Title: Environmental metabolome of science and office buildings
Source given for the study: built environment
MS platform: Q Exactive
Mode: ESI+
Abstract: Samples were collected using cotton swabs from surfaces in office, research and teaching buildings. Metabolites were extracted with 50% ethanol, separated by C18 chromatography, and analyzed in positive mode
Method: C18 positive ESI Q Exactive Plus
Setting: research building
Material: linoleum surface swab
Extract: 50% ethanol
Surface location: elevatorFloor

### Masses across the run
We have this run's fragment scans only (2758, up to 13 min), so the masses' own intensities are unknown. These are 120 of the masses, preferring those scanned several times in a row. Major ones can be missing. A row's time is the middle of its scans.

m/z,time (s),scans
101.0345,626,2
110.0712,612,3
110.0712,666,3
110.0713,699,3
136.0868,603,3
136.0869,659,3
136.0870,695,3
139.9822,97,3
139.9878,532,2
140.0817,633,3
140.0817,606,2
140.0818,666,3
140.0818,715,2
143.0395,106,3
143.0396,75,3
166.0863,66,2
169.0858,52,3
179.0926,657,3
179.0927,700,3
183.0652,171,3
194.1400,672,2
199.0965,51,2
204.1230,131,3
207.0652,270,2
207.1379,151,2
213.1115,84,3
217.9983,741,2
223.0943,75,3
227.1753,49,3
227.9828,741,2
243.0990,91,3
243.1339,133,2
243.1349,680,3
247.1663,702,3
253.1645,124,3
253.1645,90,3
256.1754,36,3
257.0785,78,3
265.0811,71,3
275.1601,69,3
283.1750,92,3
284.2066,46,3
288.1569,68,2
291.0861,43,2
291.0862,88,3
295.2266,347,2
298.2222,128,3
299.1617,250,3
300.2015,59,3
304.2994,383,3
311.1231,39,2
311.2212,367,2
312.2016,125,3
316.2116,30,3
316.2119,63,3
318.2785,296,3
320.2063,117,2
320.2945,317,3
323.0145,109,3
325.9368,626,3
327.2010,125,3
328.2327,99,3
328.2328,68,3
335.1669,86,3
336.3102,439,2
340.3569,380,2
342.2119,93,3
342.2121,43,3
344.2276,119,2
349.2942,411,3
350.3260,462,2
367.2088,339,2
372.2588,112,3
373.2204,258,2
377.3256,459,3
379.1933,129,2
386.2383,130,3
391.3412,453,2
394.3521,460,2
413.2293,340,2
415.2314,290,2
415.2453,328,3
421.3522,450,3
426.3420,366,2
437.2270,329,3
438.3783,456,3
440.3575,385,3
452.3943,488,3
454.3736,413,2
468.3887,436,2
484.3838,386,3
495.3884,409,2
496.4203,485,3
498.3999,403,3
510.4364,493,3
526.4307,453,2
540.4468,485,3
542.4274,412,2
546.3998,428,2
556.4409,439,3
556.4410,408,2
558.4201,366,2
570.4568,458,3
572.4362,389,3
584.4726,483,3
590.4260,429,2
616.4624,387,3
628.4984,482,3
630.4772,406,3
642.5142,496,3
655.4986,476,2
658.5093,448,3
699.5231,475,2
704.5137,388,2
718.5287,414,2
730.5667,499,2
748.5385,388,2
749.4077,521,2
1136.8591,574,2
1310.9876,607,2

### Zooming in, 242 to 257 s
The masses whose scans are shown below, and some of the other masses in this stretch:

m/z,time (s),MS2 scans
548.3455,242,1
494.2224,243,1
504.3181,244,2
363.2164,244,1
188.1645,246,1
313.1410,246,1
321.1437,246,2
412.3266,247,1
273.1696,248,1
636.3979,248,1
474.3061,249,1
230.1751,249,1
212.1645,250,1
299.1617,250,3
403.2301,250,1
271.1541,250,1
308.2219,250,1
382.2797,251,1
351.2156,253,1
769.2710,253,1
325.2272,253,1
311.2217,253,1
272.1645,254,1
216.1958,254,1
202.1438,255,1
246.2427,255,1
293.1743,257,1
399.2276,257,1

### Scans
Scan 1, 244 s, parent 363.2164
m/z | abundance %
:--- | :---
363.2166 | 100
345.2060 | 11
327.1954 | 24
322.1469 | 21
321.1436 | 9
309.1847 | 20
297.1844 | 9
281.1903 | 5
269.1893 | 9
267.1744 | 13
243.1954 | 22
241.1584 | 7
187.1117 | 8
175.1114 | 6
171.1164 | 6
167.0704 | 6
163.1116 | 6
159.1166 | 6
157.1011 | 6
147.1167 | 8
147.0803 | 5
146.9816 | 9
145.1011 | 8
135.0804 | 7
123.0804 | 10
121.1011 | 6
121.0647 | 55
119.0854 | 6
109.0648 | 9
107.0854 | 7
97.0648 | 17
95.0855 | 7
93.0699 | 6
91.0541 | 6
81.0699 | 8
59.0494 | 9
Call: Formula C21H30O5, ion [M+H]+. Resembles Hydrocortisone (CC12CCC(=O)C=C1CCC1C2C(O)CC2(C)C1CCC2(O)C(=O)CO) but not peak for peak; possibly an isomer. Belongs to Lipids and lipid-like molecules / Steroids and steroid derivatives.
Annotated peaks: m/z 363.2166 precursor; m/z 345.2060 C21H29O4+ loss of H2O; m/z 327.1954 C21H27O3+ loss of 2 H2O; m/z 309.1847 C21H25O2+ loss of 3 H2O; m/z 297.1844 C20H25O2+; m/z 281.1903 C20H25O+; m/z 269.1893 C19H25O+ loss of C2H6O4; m/z 267.1744 C19H23O+; m/z 241.1584 C17H21O+; m/z 187.1117 C13H15O+; m/z 175.1114 C12H15O+; m/z 171.1164 C13H15+; m/z 163.1116 C11H15O+; m/z 159.1166 C12H15+; m/z 157.1011 C12H13+; m/z 147.1167 C11H15+; m/z 147.0803 C10H11O+; m/z 145.1011 C11H13+; m/z 135.0804 C9H11O+; m/z 123.0804 C8H11O+; m/z 121.0647 C8H9O+; m/z 119.0854 C9H11+; m/z 109.0648 C7H9O+; m/z 97.0648 C6H9O+; m/z 93.0699 C7H9+; m/z 81.0699 C6H9+

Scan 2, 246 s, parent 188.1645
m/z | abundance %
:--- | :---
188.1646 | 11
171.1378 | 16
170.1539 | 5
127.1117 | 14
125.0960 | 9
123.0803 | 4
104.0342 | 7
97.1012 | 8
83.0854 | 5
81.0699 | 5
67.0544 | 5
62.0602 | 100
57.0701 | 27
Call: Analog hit: N-lauroylethanolamine | CCCCCCCCCCCC(=O)NCCO | [M+H]+ | delta -56.0626 | -C4H8. So [M+H]+ of C10H21NO2. The formula is firmer than the structure.
Annotated peaks: m/z 188.1646 precursor; m/z 171.1378 C10H19O2+ loss of NH3; m/z 170.1539 C10H20NO+ loss of H2O; m/z 127.1117 C8H15O+ loss of C2H7NO; m/z 97.1012 C7H13+ loss of C3H9NO2; m/z 83.0854 C6H11+; m/z 81.0699 C6H9+; m/z 67.0544 C5H7+; m/z 62.0602 C2H8NO+; m/z 57.0701 C4H9+

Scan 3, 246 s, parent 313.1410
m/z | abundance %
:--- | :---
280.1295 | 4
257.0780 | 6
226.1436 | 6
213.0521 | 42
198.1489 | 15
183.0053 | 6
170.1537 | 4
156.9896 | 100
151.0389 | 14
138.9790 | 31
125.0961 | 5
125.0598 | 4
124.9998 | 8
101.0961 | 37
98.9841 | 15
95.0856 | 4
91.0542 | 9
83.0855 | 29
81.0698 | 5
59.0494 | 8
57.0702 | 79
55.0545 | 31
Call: Ion C12H26O7P+; neutral C12H25O7P, RDBE 1; structure open.
Annotated peaks: m/z 257.0780 C8H18O7P+ loss of C4H8; m/z 213.0521 C6H14O6P+; m/z 183.0053 C4H8O6P+; m/z 156.9896 C2H6O6P+; m/z 151.0389 C8H7O3+; m/z 138.9790 C2H4O5P+; m/z 125.0961 C8H13O+; m/z 125.0598 C7H9O2+; m/z 124.9998 C2H6O4P+; m/z 101.0961 C6H13O+; m/z 98.9841 H4O4P+; m/z 95.0856 C7H11+; m/z 91.0542 C7H7+; m/z 83.0855 C6H11+; m/z 81.0698 C6H9+; m/z 59.0494 C3H7O+; m/z 57.0702 C4H9+; m/z 55.0545 C4H7+

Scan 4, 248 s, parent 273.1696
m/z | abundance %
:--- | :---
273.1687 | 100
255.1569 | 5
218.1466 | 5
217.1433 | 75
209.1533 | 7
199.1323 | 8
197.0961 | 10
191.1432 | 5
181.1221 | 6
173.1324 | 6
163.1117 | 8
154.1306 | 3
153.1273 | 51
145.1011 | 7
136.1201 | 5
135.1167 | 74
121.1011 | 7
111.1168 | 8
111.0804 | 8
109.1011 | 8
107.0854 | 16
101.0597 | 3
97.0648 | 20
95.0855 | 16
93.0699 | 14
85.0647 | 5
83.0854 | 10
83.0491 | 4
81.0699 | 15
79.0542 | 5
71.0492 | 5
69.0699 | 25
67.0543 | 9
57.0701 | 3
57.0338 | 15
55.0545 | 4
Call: C14H25O5+; most likely C14H24O5 as [M+H]+. No structure assigned.
Annotated peaks: m/z 273.1687 precursor; m/z 217.1433 C11H21O4+ loss of C3H4O; m/z 209.1533 C13H21O2+ loss of CH2O2 + H2O; m/z 199.1323 C11H19O3+ loss of C3H6O2; m/z 191.1432 C13H19O+; m/z 181.1221 C11H17O2+ loss of C3H8O3; m/z 173.1324 C13H17+; m/z 163.1117 C11H15O+; m/z 153.1273 C10H17O+; m/z 145.1011 C11H13+; m/z 135.1167 C10H15+; m/z 121.1011 C9H13+; m/z 111.1168 C8H15+; m/z 111.0804 C7H11O+; m/z 109.1011 C8H13+; m/z 107.0854 C8H11+; m/z 101.0597 C5H9O2+; m/z 97.0648 C6H9O+; m/z 95.0855 C7H11+; m/z 93.0699 C7H9+; m/z 85.0647 C5H9O+; m/z 83.0854 C6H11+; m/z 83.0491 C5H7O+; m/z 81.0699 C6H9+; m/z 79.0542 C6H7+; m/z 71.0492 C4H7O+; m/z 69.0699 C5H9+; m/z 67.0543 C5H7+; m/z 57.0701 C4H9+; m/z 57.0338 C3H5O+; m/z 55.0545 C4H7+

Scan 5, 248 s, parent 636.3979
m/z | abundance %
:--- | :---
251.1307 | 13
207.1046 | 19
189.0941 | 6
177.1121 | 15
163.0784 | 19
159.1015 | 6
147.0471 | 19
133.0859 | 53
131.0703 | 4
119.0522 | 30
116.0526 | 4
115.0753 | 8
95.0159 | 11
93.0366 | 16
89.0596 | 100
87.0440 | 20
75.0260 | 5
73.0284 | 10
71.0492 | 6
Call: Small ions: 159.1015 C8H15O3+, 115.0753 C6H11O2+, 89.0596 C4H9O2+, 87.0440 C4H7O2+, 73.0284 C3H5O2+, 71.0492 C4H7O+.

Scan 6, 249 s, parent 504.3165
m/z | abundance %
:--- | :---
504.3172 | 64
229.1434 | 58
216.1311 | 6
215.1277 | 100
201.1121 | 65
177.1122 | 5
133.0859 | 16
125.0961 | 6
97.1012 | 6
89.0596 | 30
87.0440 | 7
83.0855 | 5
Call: Candidate ion formulas, none certain: C25H46NO9+, score 0.78. Under C25H46NO9+: fragment formulas: 229.1434 C12H21O4+, 215.1277 C11H19O4+, 201.1121 C10H17O4+, 177.1122 C8H17O4+, 125.0961 C8H13O+, 97.1012 C7H13+, 89.0596 C4H9O2+, 87.0440 C4H7O2+, 83.0855 C6H11+.

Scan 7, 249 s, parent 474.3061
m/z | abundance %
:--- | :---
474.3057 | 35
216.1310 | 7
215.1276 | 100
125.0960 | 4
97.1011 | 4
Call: Ion formula probably C24H44NO8+.
Annotated peaks: m/z 474.3057 precursor; m/z 215.1276 C11H19O4+; m/z 125.0960 C8H13O+; m/z 97.1011 C7H13+

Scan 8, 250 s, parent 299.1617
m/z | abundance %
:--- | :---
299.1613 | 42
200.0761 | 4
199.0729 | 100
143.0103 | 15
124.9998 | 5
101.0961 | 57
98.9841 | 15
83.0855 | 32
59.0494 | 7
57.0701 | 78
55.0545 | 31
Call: Bis(2-butoxyethyl) hydrogen phosphate, C12H27O6P, [M+H]+, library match (level 2). SMILES CCCCOCCOP(=O)(O)OCCOCCCC Isomers are not excluded.
Annotated peaks: m/z 299.1613 precursor; m/z 199.0729 C6H16O5P+ (piece *OP(=O)(O)OCCOCCCC); m/z 143.0103 C2H8O5P+; m/z 101.0961 C6H13O+ (piece *CCOCCCC); m/z 98.9841 H4O4P+; m/z 83.0855 C6H11+; m/z 59.0494 C3H7O+; m/z 57.0701 C4H9+ (piece *CCCC); m/z 55.0545 C4H7+

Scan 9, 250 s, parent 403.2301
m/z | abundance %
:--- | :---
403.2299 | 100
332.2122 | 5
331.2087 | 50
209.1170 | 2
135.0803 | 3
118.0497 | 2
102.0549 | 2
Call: C18H36NaO8+; most likely C18H36O8 as [M+Na]+. No structure assigned. Class: Carboxylic acids and derivatives.
Annotated peaks: m/z 403.2299 precursor; m/z 331.2087 C15H32NaO6+ loss of C3H4O2; m/z 209.1170 C12H17O3+; m/z 135.0803 C9H11O+

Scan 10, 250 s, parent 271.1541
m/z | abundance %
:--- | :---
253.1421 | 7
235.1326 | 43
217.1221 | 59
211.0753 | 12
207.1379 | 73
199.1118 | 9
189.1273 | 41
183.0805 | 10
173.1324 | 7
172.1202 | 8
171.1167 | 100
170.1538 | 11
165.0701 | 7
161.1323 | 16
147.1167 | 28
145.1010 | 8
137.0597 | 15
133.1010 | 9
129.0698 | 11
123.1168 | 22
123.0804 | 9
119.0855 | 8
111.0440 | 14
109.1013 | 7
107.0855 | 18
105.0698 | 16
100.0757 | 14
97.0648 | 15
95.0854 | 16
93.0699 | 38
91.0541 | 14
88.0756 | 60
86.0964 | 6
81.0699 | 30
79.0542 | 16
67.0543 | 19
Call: C14H23O5+; most likely C14H22O5 as [M+H]+. No structure assigned.
Annotated peaks: m/z 235.1326 C14H19O3+ loss of 2 H2O; m/z 217.1221 C14H17O2+ loss of 3 H2O; m/z 207.1379 C13H19O2+ loss of CH2O2 + H2O; m/z 199.1118 C14H15O+; m/z 189.1273 C13H17O+; m/z 183.0805 C13H11O+; m/z 173.1324 C13H17+; m/z 171.1167 C13H15+; m/z 161.1323 C12H17+; m/z 147.1167 C11H15+; m/z 145.1010 C11H13+; m/z 137.0597 C8H9O2+; m/z 129.0698 C10H9+; m/z 123.1168 C9H15+; m/z 123.0804 C8H11O+; m/z 119.0855 C9H11+; m/z 111.0440 C6H7O2+; m/z 109.1013 C8H13+; m/z 107.0855 C8H11+; m/z 105.0698 C8H9+; m/z 97.0648 C6H9O+; m/z 95.0854 C7H11+; m/z 93.0699 C7H9+; m/z 91.0541 C7H7+; m/z 81.0699 C6H9+; m/z 79.0542 C6H7+; m/z 67.0543 C5H7+

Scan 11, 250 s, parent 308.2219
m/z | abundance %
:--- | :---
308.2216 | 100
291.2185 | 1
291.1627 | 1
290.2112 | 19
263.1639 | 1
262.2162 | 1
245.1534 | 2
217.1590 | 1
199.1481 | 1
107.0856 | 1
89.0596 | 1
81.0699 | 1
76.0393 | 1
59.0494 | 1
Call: The ion is C18H30NO3+.
Candidates for C18H29NO3 [M+H]+, with the chance of each: O=C(O)CC1(CN2CC3(CCCCC3)CC2=O)CCCCC1: 0.18; none of these: 0.82
Annotated peaks: m/z 308.2216 precursor; m/z 290.2112 C18H28NO2+ loss of H2O; m/z 263.1639 C16H23O3+ loss of C2H7N; m/z 262.2162 C17H28NO+ loss of CH2O2; m/z 245.1534 C16H21O2+; m/z 217.1590 C15H21O+ loss of C3H9NO2; m/z 199.1481 C15H19+; m/z 107.0856 C8H11+; m/z 81.0699 C6H9+; m/z 76.0393 C2H6NO2+; m/z 59.0494 C3H7O+

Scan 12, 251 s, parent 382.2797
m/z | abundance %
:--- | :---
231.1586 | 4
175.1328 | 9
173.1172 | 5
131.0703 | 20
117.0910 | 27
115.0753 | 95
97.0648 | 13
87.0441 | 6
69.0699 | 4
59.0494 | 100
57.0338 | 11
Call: C18H40NO7+; most likely C18H36O7 as [M+NH4]+. No structure assigned. Class: Organooxygen compounds.
Annotated peaks: m/z 175.1328 C9H19O3+; m/z 173.1172 C9H17O3+; m/z 131.0703 C6H11O3+; m/z 117.0910 C6H13O2+; m/z 115.0753 C6H11O2+; m/z 97.0648 C6H9O+; m/z 87.0441 C4H7O2+; m/z 69.0699 C5H9+; m/z 59.0494 C3H7O+; m/z 57.0338 C3H5O+

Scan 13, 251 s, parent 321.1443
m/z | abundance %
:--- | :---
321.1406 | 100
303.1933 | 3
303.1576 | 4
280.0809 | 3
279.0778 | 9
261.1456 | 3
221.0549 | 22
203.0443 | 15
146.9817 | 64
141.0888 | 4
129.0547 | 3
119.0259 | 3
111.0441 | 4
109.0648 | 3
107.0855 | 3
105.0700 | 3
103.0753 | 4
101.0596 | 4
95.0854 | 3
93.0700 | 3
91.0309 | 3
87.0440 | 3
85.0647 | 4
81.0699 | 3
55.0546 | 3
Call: Appears at about the same time as scan 8, and together they fit one molecule, C12H27O6P, as [M+H]+ there and [M+Na]+ here. From this scan alone: Small ions: 111.0441 C6H7O2+, 105.0700 C8H9+, 103.0753 C5H11O2+, 101.0596 C5H9O2+, 85.0647 C5H9O+.

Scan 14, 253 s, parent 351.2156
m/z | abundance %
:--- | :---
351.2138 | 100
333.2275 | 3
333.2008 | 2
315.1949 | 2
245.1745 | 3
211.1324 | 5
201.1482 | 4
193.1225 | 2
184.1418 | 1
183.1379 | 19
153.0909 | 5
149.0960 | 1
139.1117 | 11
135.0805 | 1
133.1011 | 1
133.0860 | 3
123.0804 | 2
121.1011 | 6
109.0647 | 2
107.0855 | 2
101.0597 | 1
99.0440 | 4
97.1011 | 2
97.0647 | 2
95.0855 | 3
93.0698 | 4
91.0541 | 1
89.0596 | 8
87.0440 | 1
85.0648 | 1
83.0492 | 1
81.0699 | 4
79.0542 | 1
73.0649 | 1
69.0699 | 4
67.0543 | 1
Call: Small ions: 149.0960 C10H13O+, 139.1117 C9H15O+, 135.0805 C9H11O+, 123.0804 C8H11O+, 121.1011 C9H13+, 109.0647 C7H9O+, 107.0855 C8H11+, 101.0597 C5H9O2+, 99.0440 C5H7O2+, 97.1011 C7H13+, 97.0647 C6H9O+, 95.0855 C7H11+, 93.0698 C7H9+, 91.0541 C7H7+, 89.0596 C4H9O2+, 87.0440 C4H7O2+, 85.0648 C5H9O+, 83.0492 C5H7O+, 81.0699 C6H9+, 79.0542 C6H7+, 73.0649 C4H9O+, 69.0699 C5H9+, 67.0543 C5H7+. Candidate ion formulas, none certain: C20H31O5+, score 0.49.

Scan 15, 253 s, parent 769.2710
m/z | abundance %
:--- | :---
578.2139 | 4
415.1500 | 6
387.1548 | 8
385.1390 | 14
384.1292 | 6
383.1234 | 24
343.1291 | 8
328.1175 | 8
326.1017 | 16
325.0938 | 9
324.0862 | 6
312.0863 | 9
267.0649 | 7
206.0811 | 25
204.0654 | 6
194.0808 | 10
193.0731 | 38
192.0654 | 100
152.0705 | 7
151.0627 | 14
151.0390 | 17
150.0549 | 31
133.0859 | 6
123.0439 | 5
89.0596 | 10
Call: Small ions: 152.0705 C8H10NO2+, 89.0596 C4H9O2+.

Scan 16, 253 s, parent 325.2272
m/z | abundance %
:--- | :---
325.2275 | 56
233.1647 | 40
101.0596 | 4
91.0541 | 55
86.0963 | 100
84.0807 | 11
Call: Tentative: Denatonium (C21H29N2O, [M]+), CC[N+](CC)(CC(=O)Nc1c(C)cccc1C)Cc1ccccc1, or a close isomer. Class: Organic acids and derivatives > Carboxylic acids and derivatives.
Annotated peaks: m/z 325.2275 precursor; m/z 233.1647 C14H21N2O+ loss of C7H8; m/z 91.0541 C7H7+; m/z 86.0963 C5H12N+; m/z 84.0807 C5H10N+

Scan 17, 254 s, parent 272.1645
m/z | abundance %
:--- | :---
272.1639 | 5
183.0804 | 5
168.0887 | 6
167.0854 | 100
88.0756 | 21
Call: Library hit: Diphenhydramine-N-oxide; C17H21NO2; [M+H]+; C[N+](C)([O-])CCOC(c1ccccc1)c1ccccc1.
Annotated peaks: m/z 272.1639 precursor; m/z 167.0854 C13H11+ (piece *C(c1ccccc1)c1ccccc1); m/z 88.0756 C4H10NO+ (piece *CC[N+](C)(C)[O-])

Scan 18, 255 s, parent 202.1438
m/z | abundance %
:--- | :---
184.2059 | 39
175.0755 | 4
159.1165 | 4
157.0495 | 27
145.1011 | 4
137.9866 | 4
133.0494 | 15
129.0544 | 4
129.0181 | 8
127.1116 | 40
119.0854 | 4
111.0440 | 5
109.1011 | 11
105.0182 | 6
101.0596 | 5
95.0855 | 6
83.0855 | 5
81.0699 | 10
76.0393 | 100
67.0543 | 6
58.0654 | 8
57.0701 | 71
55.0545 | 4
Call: C10H20NO3+; most likely C10H19NO3 as [M+H]+. No structure assigned.
Candidates for C10H19NO3 [M+H]+, with the chance of each: Capryloylglycine, CCCCCCCC(=O)NCC(=O)O: 0.48; none of these: 0.52
Annotated peaks: m/z 129.0544 C6H9O3+ loss of C4H11N; m/z 127.1116 C8H15O+ loss of C2H5NO2; m/z 119.0854 C9H11+; m/z 111.0440 C6H7O2+; m/z 109.1011 C8H13+ loss of C2H7NO3; m/z 101.0596 C5H9O2+; m/z 95.0855 C7H11+; m/z 83.0855 C6H11+; m/z 81.0699 C6H9+; m/z 76.0393 C2H6NO2+; m/z 67.0543 C5H7+; m/z 58.0654 C3H8N+; m/z 57.0701 C4H9+; m/z 55.0545 C4H7+

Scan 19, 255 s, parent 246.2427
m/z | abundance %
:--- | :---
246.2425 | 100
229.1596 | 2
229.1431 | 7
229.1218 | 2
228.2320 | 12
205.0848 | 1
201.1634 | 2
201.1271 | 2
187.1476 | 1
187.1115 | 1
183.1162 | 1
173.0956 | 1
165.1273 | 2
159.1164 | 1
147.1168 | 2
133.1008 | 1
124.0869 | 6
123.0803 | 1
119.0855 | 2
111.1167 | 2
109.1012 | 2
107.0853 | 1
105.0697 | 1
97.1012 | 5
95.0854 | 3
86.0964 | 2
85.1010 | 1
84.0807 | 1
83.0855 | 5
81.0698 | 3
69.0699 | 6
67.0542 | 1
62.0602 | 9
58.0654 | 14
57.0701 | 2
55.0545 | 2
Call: C14H32NO2+; most likely C14H31NO2 as [M+H]+. No structure assigned.
Annotated peaks: m/z 246.2425 precursor; m/z 228.2320 C14H30NO+ loss of H2O; m/z 111.1167 C8H15+; m/z 109.1012 C8H13+; m/z 107.0853 C8H11+; m/z 97.1012 C7H13+; m/z 95.0854 C7H11+; m/z 86.0964 C5H12N+; m/z 85.1010 C6H13+; m/z 84.0807 C5H10N+; m/z 83.0855 C6H11+; m/z 81.0698 C6H9+; m/z 69.0699 C5H9+; m/z 67.0542 C5H7+; m/z 62.0602 C2H8NO+; m/z 58.0654 C3H8N+; m/z 57.0701 C4H9+; m/z 55.0545 C4H7+

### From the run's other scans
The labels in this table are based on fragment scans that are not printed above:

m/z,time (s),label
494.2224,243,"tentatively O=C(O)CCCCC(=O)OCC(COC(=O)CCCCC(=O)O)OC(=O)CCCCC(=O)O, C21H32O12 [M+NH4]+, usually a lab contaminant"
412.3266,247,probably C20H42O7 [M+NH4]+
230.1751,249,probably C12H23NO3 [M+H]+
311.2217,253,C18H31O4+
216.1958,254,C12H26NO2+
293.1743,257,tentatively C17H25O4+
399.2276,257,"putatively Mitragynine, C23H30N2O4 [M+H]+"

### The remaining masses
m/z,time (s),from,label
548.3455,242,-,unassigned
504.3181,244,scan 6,unassigned
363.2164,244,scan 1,"tentatively Hydrocortisone or an isomer, C21H30O5 [M+H]+"
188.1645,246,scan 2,probably C10H21NO2 [M+H]+
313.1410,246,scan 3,C12H26O7P+
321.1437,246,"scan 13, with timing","probably [M+Na]+ of the molecule that gives 299.1617 (putatively Bis(2-butoxyethyl) hydrogen phosphate), usually a lab contaminant"
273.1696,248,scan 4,probably C14H24O5 [M+H]+
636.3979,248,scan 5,unassigned
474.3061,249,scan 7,tentatively C24H44NO8+
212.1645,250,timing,probably [M+H-H2O]+ of the molecule that gives 230.1751 (C12H23NO3)
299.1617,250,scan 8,"putatively Bis(2-butoxyethyl) hydrogen phosphate, C12H27O6P [M+H]+, usually a lab contaminant"
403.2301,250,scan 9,probably C18H36O8 [M+Na]+
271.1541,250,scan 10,probably C14H22O5 [M+H]+
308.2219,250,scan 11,C18H30NO3+
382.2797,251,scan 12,probably C18H36O7 [M+NH4]+
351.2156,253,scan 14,unassigned
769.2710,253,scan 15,unassigned
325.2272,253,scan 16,"tentatively Denatonium or an isomer, C21H29N2O [M]+, usually a lab contaminant"
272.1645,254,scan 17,"putatively Diphenhydramine-N-oxide, C17H21NO2 [M+H]+"
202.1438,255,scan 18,probably C10H19NO3 [M+H]+
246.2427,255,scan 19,probably C14H31NO2 [M+H]+

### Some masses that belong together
- At 249 s, 2 masses probably come from one molecule, C12H23NO3: 230.1751 [M+H]+ and 212.1645 [M+H-H2O]+.
- At 250 s, 2 masses probably come from one molecule, putatively Bis(2-butoxyethyl) hydrogen phosphate (C12H27O6P), usually a lab contaminant: 299.1617 [M+H]+ and 321.1437 [M+Na]+.